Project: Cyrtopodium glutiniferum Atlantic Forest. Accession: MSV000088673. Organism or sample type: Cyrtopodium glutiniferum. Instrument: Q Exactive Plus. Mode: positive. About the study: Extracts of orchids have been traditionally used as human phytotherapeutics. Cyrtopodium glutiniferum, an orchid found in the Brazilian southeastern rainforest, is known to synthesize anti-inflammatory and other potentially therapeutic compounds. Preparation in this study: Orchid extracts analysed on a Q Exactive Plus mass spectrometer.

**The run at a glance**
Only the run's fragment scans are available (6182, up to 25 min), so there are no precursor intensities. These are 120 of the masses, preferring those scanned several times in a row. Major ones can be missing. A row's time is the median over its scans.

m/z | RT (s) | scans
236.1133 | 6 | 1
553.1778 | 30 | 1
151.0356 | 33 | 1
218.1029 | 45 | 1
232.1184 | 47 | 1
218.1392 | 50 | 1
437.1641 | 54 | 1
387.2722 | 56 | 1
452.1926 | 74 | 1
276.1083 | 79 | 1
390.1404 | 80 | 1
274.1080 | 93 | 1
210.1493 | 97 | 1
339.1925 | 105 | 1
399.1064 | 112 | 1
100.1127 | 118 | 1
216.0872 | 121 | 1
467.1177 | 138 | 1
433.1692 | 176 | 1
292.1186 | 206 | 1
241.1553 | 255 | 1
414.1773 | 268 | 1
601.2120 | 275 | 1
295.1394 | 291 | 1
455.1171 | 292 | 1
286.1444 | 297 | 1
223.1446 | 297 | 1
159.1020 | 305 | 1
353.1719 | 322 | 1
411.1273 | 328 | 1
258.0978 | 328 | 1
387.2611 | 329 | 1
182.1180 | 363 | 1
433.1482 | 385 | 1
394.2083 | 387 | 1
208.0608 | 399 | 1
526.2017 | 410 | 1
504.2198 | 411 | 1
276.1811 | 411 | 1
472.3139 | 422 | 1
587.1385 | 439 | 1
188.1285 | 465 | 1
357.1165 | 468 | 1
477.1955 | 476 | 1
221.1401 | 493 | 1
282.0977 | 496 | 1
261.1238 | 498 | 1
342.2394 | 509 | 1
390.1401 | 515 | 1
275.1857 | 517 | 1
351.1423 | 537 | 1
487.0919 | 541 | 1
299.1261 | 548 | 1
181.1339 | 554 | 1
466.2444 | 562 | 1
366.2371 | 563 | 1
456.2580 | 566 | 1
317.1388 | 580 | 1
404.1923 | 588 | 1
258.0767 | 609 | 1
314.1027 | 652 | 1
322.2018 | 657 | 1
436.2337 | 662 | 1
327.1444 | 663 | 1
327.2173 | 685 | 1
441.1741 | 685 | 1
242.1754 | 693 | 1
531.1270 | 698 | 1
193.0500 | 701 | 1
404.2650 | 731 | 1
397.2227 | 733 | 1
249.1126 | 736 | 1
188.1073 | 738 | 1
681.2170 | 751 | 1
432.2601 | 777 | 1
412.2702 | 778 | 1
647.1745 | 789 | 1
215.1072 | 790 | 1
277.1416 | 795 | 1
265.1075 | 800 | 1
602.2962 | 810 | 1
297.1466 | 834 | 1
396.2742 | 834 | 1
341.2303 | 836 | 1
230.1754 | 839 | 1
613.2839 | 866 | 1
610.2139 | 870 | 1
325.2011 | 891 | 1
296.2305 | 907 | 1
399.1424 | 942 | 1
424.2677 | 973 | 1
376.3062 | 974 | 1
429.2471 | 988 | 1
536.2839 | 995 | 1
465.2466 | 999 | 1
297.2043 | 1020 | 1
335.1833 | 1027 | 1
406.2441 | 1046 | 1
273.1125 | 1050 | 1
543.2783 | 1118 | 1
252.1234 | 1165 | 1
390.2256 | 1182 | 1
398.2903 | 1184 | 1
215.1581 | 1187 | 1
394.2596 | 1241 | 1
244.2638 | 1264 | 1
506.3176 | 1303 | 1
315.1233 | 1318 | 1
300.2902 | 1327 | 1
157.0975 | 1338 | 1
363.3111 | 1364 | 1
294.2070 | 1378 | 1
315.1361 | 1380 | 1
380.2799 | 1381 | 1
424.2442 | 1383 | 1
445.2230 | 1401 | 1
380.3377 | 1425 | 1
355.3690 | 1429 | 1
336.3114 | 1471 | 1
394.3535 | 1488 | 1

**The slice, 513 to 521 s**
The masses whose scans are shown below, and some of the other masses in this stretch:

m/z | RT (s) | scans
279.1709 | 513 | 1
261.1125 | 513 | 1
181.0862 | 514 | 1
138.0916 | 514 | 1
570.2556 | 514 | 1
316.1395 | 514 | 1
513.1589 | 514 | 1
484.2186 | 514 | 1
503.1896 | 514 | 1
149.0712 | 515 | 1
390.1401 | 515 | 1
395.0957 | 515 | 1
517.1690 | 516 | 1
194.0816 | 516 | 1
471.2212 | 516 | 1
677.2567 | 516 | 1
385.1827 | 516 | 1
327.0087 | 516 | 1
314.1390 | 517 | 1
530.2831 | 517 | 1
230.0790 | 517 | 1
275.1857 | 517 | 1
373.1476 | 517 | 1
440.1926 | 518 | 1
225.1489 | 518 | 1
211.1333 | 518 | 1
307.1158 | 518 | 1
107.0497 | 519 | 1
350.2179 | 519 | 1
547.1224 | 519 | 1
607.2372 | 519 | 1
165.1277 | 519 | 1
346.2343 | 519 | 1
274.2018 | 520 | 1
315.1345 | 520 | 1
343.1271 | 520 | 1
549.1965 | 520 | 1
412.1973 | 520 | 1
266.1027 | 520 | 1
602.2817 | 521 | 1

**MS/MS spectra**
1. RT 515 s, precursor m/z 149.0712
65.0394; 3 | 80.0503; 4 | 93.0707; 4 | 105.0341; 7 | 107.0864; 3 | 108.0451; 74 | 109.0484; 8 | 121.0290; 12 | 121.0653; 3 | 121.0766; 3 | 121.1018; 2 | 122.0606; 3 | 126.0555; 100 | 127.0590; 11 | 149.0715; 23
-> Ion formula probably C8H9N2O+.

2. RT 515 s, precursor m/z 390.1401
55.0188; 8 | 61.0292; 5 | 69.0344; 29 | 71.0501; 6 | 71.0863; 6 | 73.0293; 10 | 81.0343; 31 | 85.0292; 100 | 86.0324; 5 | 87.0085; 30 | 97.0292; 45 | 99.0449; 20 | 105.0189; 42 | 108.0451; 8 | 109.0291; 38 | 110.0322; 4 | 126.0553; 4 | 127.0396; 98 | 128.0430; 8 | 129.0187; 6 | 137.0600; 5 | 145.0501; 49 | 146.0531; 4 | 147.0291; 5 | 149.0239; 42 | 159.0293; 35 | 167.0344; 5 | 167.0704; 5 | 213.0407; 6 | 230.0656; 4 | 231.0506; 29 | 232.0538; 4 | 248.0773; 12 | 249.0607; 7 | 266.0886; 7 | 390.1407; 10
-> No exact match. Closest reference: a known compound, Cc1cc(OC2OC(COC(=O)CC(=O)O)C(O)C(O)C2O)c(C(C)C)cc1O ([M+NH4]+ 432.1864), shifted by -42.0470 (-C3H6). (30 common, 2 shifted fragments) Ion C16H24NO10+, neutral C16H20O10. Treat the relationship as a lead only.
Peaks: 390.1407 C16H24NO10+ precursor; 231.0506 C9H11O7+; 213.0407 C9H9O6+; 159.0293 C6H7O5+; 147.0291 C5H7O5+; 145.0501 C6H9O4+; 129.0187 C5H5O4+; 127.0396 C6H7O3+; 126.0553 C6H8NO2+; 109.0291 C6H5O2+; 108.0451 C6H6NO+; 105.0189 C3H5O4+; 99.0449 C5H7O2+; 97.0292 C5H5O2+; 87.0085 C3H3O3+; 85.0292 C4H5O2+; 81.0343 C5H5O+; 73.0293 C3H5O2+; 71.0501 C4H7O+; 69.0344 C4H5O+; 61.0292 C2H5O2+; 55.0188 C3H3O+

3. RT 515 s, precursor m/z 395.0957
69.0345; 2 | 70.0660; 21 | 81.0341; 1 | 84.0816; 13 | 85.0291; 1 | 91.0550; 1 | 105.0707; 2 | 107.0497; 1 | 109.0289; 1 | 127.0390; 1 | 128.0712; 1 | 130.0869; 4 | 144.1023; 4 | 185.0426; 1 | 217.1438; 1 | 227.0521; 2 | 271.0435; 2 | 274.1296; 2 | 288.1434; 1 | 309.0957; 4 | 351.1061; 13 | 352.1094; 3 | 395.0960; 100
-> Comes out with scan 2, and together they fit one molecule, C16H20O10, as [M+NH4]+ there and [M+Na]+ here. Going by this scan only: Mass differences fit CO2 to 351.1061, C3H2O3 to 309.0957. Low-mass fragments fit 144.1023 C7H14NO2+, 130.0869 C6H12NO2+, 128.0712 C6H10NO2+, 105.0707 C8H9+, 85.0291 C4H5O2+, 84.0816 C5H10N+, 70.0660 C4H8N+. Often a marker: 84.0816 (lysine or pipecolate immonium), 70.0660 (proline immonium); isomers are possible.

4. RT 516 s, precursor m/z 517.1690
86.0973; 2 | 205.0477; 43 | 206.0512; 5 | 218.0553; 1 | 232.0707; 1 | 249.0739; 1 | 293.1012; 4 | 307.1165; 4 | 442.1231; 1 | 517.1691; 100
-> Ion C24H30NaO11+, likely [M+Na]+ of C24H30O11; structure open.
Peaks: 517.1691 C24H30NaO11+ precursor; 307.1165 C14H20NaO6+; 293.1012 C13H18NaO6+; 205.0477 C9H10NaO4+

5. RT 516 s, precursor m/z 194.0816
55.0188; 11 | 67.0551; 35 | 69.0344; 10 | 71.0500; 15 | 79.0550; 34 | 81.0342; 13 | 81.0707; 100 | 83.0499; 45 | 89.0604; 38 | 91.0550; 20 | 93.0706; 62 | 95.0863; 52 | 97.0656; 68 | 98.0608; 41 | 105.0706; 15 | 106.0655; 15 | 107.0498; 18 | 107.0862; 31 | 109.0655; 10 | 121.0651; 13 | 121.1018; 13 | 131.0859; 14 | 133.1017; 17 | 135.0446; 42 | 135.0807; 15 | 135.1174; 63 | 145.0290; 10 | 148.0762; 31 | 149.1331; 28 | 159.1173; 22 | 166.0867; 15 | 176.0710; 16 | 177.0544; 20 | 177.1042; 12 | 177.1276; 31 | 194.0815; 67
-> Ion formula probably C10H12NO3+.
Peaks: 194.0815 C10H12NO3+ precursor; 176.0710 C10H10NO2+ (H2O lost); 166.0867 C9H12NO2+ (CO lost); 148.0762 C9H10NO+ (CH2O2 lost); 145.0290 C9H5O2+; 135.0807 C9H11O+ (CHNO2 lost); 135.0446 C8H7O2+ (C2H5NO lost); 121.0651 C8H9O+ (C2H3NO2 lost); 109.0655 C7H9O+ (C3H3NO2 lost); 107.0862 C8H11+ (C2HNO3 lost); 107.0498 C7H7O+ (C3H5NO2 lost); 106.0655 C7H8N+ (C3H4O3 lost); 105.0706 C8H9+ (C2H3NO3 lost); 98.0608 C5H8NO+ (C5H4O2 lost); 97.0656 C6H9O+ (C4H3NO2 lost); 95.0863 C7H11+ (C3HNO3 lost); 93.0706 C7H9+; 91.0550 C7H7+; 89.0604 C4H9O2+; 83.0499 C5H7O+; 81.0707 C6H9+; 81.0342 C5H5O+; 79.0550 C6H7+; 71.0500 C4H7O+; 69.0344 C4H5O+; 67.0551 C5H7+; 55.0188 C3H3O+

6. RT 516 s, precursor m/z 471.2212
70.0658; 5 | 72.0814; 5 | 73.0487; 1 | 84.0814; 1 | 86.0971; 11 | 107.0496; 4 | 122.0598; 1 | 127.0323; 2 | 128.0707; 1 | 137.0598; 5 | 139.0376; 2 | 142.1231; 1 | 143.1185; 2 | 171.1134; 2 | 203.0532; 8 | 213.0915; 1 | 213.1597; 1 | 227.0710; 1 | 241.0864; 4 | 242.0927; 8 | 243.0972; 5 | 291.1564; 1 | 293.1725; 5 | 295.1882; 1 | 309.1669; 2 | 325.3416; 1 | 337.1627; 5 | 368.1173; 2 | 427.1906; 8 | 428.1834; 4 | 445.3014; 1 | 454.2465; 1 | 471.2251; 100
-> Low-mass fragments fit 171.1134 C8H15N2O2+, 143.1185 C7H15N2O+, 142.1231 C8H16NO+, 107.0496 C7H7O+, 86.0971 C5H12N+, 84.0814 C5H10N+, 72.0814 C4H10N+, 70.0658 C4H8N+. Often a marker: 86.0971 (leucine or isoleucine immonium), 70.0658 (proline immonium); isomers are possible.

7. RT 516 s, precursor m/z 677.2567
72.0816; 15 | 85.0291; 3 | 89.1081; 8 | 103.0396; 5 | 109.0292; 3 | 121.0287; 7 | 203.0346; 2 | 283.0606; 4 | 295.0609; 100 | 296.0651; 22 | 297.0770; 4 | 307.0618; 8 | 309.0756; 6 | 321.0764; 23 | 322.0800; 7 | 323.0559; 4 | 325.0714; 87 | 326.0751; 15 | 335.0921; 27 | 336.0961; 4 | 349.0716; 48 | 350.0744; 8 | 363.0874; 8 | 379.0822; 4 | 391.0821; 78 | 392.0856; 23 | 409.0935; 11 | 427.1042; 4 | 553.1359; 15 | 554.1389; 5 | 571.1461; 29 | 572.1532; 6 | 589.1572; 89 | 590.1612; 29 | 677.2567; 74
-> Low-mass fragments fit 121.0287 C7H5O2+, 89.1081 C4H13N2+, 72.0816 C4H10N+.

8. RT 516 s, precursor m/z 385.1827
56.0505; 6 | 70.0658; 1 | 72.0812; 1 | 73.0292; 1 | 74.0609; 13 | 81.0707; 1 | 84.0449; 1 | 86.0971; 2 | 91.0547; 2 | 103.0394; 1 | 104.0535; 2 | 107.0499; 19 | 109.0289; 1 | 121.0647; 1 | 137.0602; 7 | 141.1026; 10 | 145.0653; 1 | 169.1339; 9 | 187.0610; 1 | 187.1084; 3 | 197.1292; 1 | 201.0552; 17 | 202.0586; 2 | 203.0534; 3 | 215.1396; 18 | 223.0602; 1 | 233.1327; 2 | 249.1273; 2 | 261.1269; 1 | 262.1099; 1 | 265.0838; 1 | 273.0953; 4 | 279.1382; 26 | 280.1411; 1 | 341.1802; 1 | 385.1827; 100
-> Low-mass fragments fit 141.1026 C7H13N2O+, 107.0499 C7H7O+, 91.0547 C7H7+, 86.0971 C5H12N+, 84.0449 C4H6NO+, 74.0609 C3H8NO+, 70.0658 C4H8N+.

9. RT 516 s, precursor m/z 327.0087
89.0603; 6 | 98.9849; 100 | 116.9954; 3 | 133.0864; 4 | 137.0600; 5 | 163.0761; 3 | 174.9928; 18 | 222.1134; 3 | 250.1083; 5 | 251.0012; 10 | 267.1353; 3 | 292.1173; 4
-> Ion formula probably C9H19Cl3O4P+.

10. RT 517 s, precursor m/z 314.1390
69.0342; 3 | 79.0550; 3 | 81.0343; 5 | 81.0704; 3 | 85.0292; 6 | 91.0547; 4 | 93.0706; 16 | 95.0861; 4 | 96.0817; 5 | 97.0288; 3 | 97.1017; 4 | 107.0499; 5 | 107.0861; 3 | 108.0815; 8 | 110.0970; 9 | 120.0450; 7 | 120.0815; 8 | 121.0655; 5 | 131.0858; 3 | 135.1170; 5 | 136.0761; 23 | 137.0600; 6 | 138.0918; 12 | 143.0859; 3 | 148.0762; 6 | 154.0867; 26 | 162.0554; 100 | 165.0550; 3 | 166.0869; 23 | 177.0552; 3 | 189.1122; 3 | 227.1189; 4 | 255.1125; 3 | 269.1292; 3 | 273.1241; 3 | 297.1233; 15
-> Ion C18H20NO4+, likely [M+H]+ of C18H19NO4; structure open.
Peaks: 166.0869 C9H12NO2+; 162.0554 C9H8NO2+; 154.0867 C8H12NO2+; 148.0762 C9H10NO+; 138.0918 C8H12NO+; 137.0600 C8H9O2+; 136.0761 C8H10NO+; 135.1170 C10H15+; 121.0655 C8H9O+; 120.0815 C8H10N+; 120.0450 C7H6NO+; 110.0970 C7H12N+; 108.0815 C7H10N+; 107.0499 C7H7O+; 96.0817 C6H10N+; 95.0861 C7H11+; 93.0706 C7H9+; 85.0292 C4H5O2+; 81.0343 C5H5O+

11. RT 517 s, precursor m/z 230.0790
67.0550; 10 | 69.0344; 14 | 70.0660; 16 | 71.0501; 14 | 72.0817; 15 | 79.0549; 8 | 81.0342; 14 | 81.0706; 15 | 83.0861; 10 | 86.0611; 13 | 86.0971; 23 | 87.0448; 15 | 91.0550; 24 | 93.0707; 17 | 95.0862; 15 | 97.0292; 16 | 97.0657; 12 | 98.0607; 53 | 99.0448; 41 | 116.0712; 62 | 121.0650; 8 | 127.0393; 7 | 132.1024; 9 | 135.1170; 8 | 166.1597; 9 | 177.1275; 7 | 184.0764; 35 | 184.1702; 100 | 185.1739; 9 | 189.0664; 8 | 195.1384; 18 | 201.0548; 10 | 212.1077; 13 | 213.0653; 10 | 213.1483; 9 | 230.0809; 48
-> Low-mass fragments fit 132.1024 C6H14NO2+, 127.0393 C6H7O3+, 121.0650 C8H9O+, 116.0712 C5H10NO2+, 99.0448 C5H7O2+, 98.0607 C5H8NO+, 97.0657 C6H9O+, 97.0292 C5H5O2+, 95.0862 C7H11+, 93.0707 C7H9+, 91.0550 C7H7+, 87.0448 C4H7O2+, 86.0971 C5H12N+, 83.0861 C6H11+, 81.0706 C6H9+, 81.0342 C5H5O+, 79.0549 C6H7+, 72.0817 C4H10N+, 70.0660 C4H8N+, 69.0344 C4H5O+, 67.0550 C5H7+. Often a marker: 91.0550 (benzyl or tropylium), 86.0971 (leucine or isoleucine immonium), 70.0660 (proline immonium); isomers are possible.

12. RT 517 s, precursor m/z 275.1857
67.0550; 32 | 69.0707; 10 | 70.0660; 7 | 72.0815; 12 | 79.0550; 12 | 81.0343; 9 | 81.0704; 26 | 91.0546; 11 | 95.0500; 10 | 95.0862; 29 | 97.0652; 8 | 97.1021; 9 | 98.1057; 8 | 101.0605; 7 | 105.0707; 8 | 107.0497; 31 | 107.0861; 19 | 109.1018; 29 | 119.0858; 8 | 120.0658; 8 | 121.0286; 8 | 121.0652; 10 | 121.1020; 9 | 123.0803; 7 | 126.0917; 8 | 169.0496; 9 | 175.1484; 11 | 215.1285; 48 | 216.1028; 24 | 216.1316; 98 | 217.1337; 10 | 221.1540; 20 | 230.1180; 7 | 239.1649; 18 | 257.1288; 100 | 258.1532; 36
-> Ion C14H27O5+, likely [M+H]+ of C14H26O5; structure open.
Peaks: 239.1649 C14H23O3+ (2 H2O lost); 221.1540 C14H21O2+ (3 H2O lost); 215.1285 C11H19O4+ (C3H8O lost); 175.1484 C13H19+; 123.0803 C8H11O+; 121.1020 C9H13+; 121.0652 C8H9O+; 121.0286 C7H5O2+; 119.0858 C9H11+; 109.1018 C8H13+; 107.0861 C8H11+; 107.0497 C7H7O+; 105.0707 C8H9+; 101.0605 C5H9O2+; 97.1021 C7H13+; 97.0652 C6H9O+; 95.0862 C7H11+; 95.0500 C6H7O+; 91.0546 C7H7+; 81.0704 C6H9+; 81.0343 C5H5O+; 79.0550 C6H7+; 69.0707 C5H9+; 67.0550 C5H7+

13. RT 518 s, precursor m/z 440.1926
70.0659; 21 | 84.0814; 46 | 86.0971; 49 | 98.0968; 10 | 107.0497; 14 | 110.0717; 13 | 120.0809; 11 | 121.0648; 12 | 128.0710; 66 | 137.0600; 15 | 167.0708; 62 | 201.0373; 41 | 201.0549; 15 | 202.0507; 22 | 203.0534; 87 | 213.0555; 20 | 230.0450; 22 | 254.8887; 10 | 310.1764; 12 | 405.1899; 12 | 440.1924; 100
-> Low-mass fragments fit 128.0710 C6H10NO2+, 120.0809 C8H10N+, 110.0717 C5H8N3+, 107.0497 C7H7O+, 98.0968 C6H12N+, 86.0971 C5H12N+, 84.0814 C5H10N+, 70.0659 C4H8N+. Often a marker: 110.0717 (histidine immonium), 86.0971 (leucine or isoleucine immonium), 84.0814 (lysine or pipecolate immonium); isomers are possible.

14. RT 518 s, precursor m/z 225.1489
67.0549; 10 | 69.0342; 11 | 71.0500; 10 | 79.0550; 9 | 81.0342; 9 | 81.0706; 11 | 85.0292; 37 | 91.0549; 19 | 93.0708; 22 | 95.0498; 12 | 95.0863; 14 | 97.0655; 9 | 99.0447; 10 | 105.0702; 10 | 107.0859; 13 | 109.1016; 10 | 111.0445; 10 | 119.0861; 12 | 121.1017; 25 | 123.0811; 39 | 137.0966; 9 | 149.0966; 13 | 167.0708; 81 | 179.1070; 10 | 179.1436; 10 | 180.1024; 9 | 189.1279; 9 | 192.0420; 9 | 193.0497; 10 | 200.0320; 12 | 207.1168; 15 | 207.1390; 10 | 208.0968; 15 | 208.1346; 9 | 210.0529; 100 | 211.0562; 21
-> Ion C13H21O3+, likely [M+H]+ of C13H20O3; structure open.
Peaks: 207.1390 C13H19O2+ (H2O lost); 189.1279 C13H17O+ (2 H2O lost); 179.1436 C12H19O+ (CH2O2 lost); 179.1070 C11H15O2+ (C2H6O lost); 167.0708 C9H11O3+ (C4H10 lost); 149.0966 C10H13O+ (C3H8O2 lost); 137.0966 C9H13O+ (C4H8O2 lost); 123.0811 C8H11O+; 121.1017 C9H13+; 119.0861 C9H11+; 111.0445 C6H7O2+; 109.1016 C8H13+; 107.0859 C8H11+; 105.0702 C8H9+; 99.0447 C5H7O2+; 97.0655 C6H9O+; 95.0863 C7H11+; 95.0498 C6H7O+; 93.0708 C7H9+; 91.0549 C7H7+; 85.0292 C4H5O2+; 81.0706 C6H9+; 81.0342 C5H5O+; 79.0550 C6H7+; 71.0500 C4H7O+; 69.0342 C4H5O+; 67.0549 C5H7+

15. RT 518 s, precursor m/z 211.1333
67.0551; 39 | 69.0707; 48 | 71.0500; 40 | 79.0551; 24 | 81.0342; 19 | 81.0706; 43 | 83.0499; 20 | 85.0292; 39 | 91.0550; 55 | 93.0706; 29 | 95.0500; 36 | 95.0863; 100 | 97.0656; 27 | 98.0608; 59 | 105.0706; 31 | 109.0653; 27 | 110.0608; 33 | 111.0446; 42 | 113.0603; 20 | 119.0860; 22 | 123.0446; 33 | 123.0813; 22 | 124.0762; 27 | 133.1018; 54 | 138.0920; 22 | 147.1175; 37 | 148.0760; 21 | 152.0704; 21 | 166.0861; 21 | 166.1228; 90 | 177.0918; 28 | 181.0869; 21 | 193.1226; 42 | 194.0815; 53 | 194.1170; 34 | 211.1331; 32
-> Ion C12H19O3+, likely [M+H]+ of C12H18O3; structure open.
Peaks: 211.1331 C12H19O3+ precursor; 193.1226 C12H17O2+ (H2O lost); 181.0869 C10H13O3+ (C2H6 lost); 177.0918 C11H13O2+; 147.1175 C11H15+ (CH2O2 + H2O lost); 133.1018 C10H13+ (C2H6O3 lost); 123.0813 C8H11O+ (C4H8O2 lost); 123.0446 C7H7O2+ (C5H12O lost); 119.0860 C9H11+ (C3H8O3 lost); 113.0603 C6H9O2+ (C6H10O lost); 111.0446 C6H7O2+; 109.0653 C7H9O+; 105.0706 C8H9+; 97.0656 C6H9O+; 95.0863 C7H11+; 95.0500 C6H7O+; 93.0706 C7H9+; 91.0550 C7H7+; 85.0292 C4H5O2+; 83.0499 C5H7O+; 81.0706 C6H9+; 81.0342 C5H5O+; 79.0551 C6H7+; 71.0500 C4H7O+; 69.0707 C5H9+; 67.0551 C5H7+
Structure candidates for C12H18O3 [M+H]+, most likely first: Jasmonic acid, CCC=CCC1C(=O)CCC1CC(=O)O 16%; Dihydro-3-(2-octenyl)-2,5-furandione, CCCCCC=CCC1CC(=O)OC1=O 4%; not listed 80%

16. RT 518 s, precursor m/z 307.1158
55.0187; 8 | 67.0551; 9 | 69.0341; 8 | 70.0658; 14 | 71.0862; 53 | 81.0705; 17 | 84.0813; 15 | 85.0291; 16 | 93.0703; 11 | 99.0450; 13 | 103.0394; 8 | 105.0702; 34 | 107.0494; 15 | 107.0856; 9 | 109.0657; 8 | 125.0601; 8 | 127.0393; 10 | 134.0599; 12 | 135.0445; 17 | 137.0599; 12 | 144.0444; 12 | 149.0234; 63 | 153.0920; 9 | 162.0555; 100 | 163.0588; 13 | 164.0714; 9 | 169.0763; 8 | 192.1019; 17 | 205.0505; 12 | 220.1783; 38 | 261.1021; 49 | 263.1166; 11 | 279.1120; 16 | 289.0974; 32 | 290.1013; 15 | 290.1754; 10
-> Low-mass fragments fit 153.0920 C9H13O2+, 127.0393 C6H7O3+, 125.0601 C7H9O2+, 109.0657 C7H9O+, 107.0856 C8H11+, 107.0494 C7H7O+, 105.0702 C8H9+, 103.0394 C4H7O3+, 99.0450 C5H7O2+, 93.0703 C7H9+, 85.0291 C4H5O2+, 84.0813 C5H10N+, 81.0705 C6H9+, 71.0862 C5H11+, 70.0658 C4H8N+, 69.0341 C4H5O+, 67.0551 C5H7+, 55.0187 C3H3O+.

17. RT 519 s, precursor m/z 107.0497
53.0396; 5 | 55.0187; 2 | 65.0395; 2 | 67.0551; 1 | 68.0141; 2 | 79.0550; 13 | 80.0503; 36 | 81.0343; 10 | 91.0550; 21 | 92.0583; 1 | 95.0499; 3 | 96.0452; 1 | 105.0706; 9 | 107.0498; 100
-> Ion formula C7H7O+; adduct and structure open.

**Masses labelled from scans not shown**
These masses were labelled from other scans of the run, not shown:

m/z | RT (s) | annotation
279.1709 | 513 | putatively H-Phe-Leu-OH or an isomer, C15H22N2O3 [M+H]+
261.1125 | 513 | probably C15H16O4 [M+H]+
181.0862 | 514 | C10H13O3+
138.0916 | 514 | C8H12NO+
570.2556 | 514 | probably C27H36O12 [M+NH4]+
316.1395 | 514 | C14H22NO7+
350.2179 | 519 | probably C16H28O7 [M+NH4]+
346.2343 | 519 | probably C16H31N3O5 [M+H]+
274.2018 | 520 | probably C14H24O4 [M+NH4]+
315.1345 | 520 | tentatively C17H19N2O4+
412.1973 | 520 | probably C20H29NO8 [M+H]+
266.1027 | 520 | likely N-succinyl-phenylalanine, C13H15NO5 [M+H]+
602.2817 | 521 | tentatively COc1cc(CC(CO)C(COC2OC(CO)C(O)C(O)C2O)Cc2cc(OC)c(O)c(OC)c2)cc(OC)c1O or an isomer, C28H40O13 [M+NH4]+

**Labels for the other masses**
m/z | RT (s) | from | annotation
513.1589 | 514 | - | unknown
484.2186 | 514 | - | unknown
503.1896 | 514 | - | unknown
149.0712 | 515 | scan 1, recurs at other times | tentatively C8H9N2O+ (perhaps background, or a peak's tail)
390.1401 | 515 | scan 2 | probably C16H20O10 [M+NH4]+
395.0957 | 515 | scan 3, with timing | probably [M+Na]+ of the molecule that gives 390.1401 (C16H20O10)
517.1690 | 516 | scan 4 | probably C24H30O11 [M+Na]+
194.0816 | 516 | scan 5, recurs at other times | tentatively C10H12NO3+ (perhaps background, or a peak's tail)
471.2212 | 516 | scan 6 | unknown
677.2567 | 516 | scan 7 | unknown
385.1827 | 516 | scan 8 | unknown
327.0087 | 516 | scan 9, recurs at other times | tentatively C9H19Cl3O4P+ (perhaps background, or a peak's tail)
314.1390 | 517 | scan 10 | probably C18H19NO4 [M+H]+
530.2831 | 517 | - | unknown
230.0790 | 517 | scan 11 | unknown
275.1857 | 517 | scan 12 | probably C14H26O5 [M+H]+
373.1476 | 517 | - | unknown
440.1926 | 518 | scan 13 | unknown
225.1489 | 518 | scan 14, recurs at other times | probably C13H20O3 [M+H]+ (perhaps background, or a peak's tail)
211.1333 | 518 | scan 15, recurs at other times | probably C12H18O3 [M+H]+ (perhaps background, or a peak's tail)
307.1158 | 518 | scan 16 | unknown
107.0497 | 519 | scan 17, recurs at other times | probably C7H7O+ (perhaps background, or a peak's tail)
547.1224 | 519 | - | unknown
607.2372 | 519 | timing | probably [M+Na]+ of the molecule that gives 602.2817 (C28H40O13)
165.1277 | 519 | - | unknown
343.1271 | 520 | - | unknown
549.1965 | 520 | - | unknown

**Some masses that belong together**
- At 515 s, 2 masses probably come from one molecule, C16H20O10: 390.1401 [M+NH4]+ and 395.0957 [M+Na]+.
- At 521 s, 2 masses probably come from one molecule, tentatively COc1cc(CC(CO)C(COC2OC(CO)C(O)C(O)C2O)Cc2cc(OC)c(O)c(OC)c2)cc(OC)c1O or an isomer (C28H40O13): 602.2817 [M+NH4]+ and 607.2372 [M+Na]+.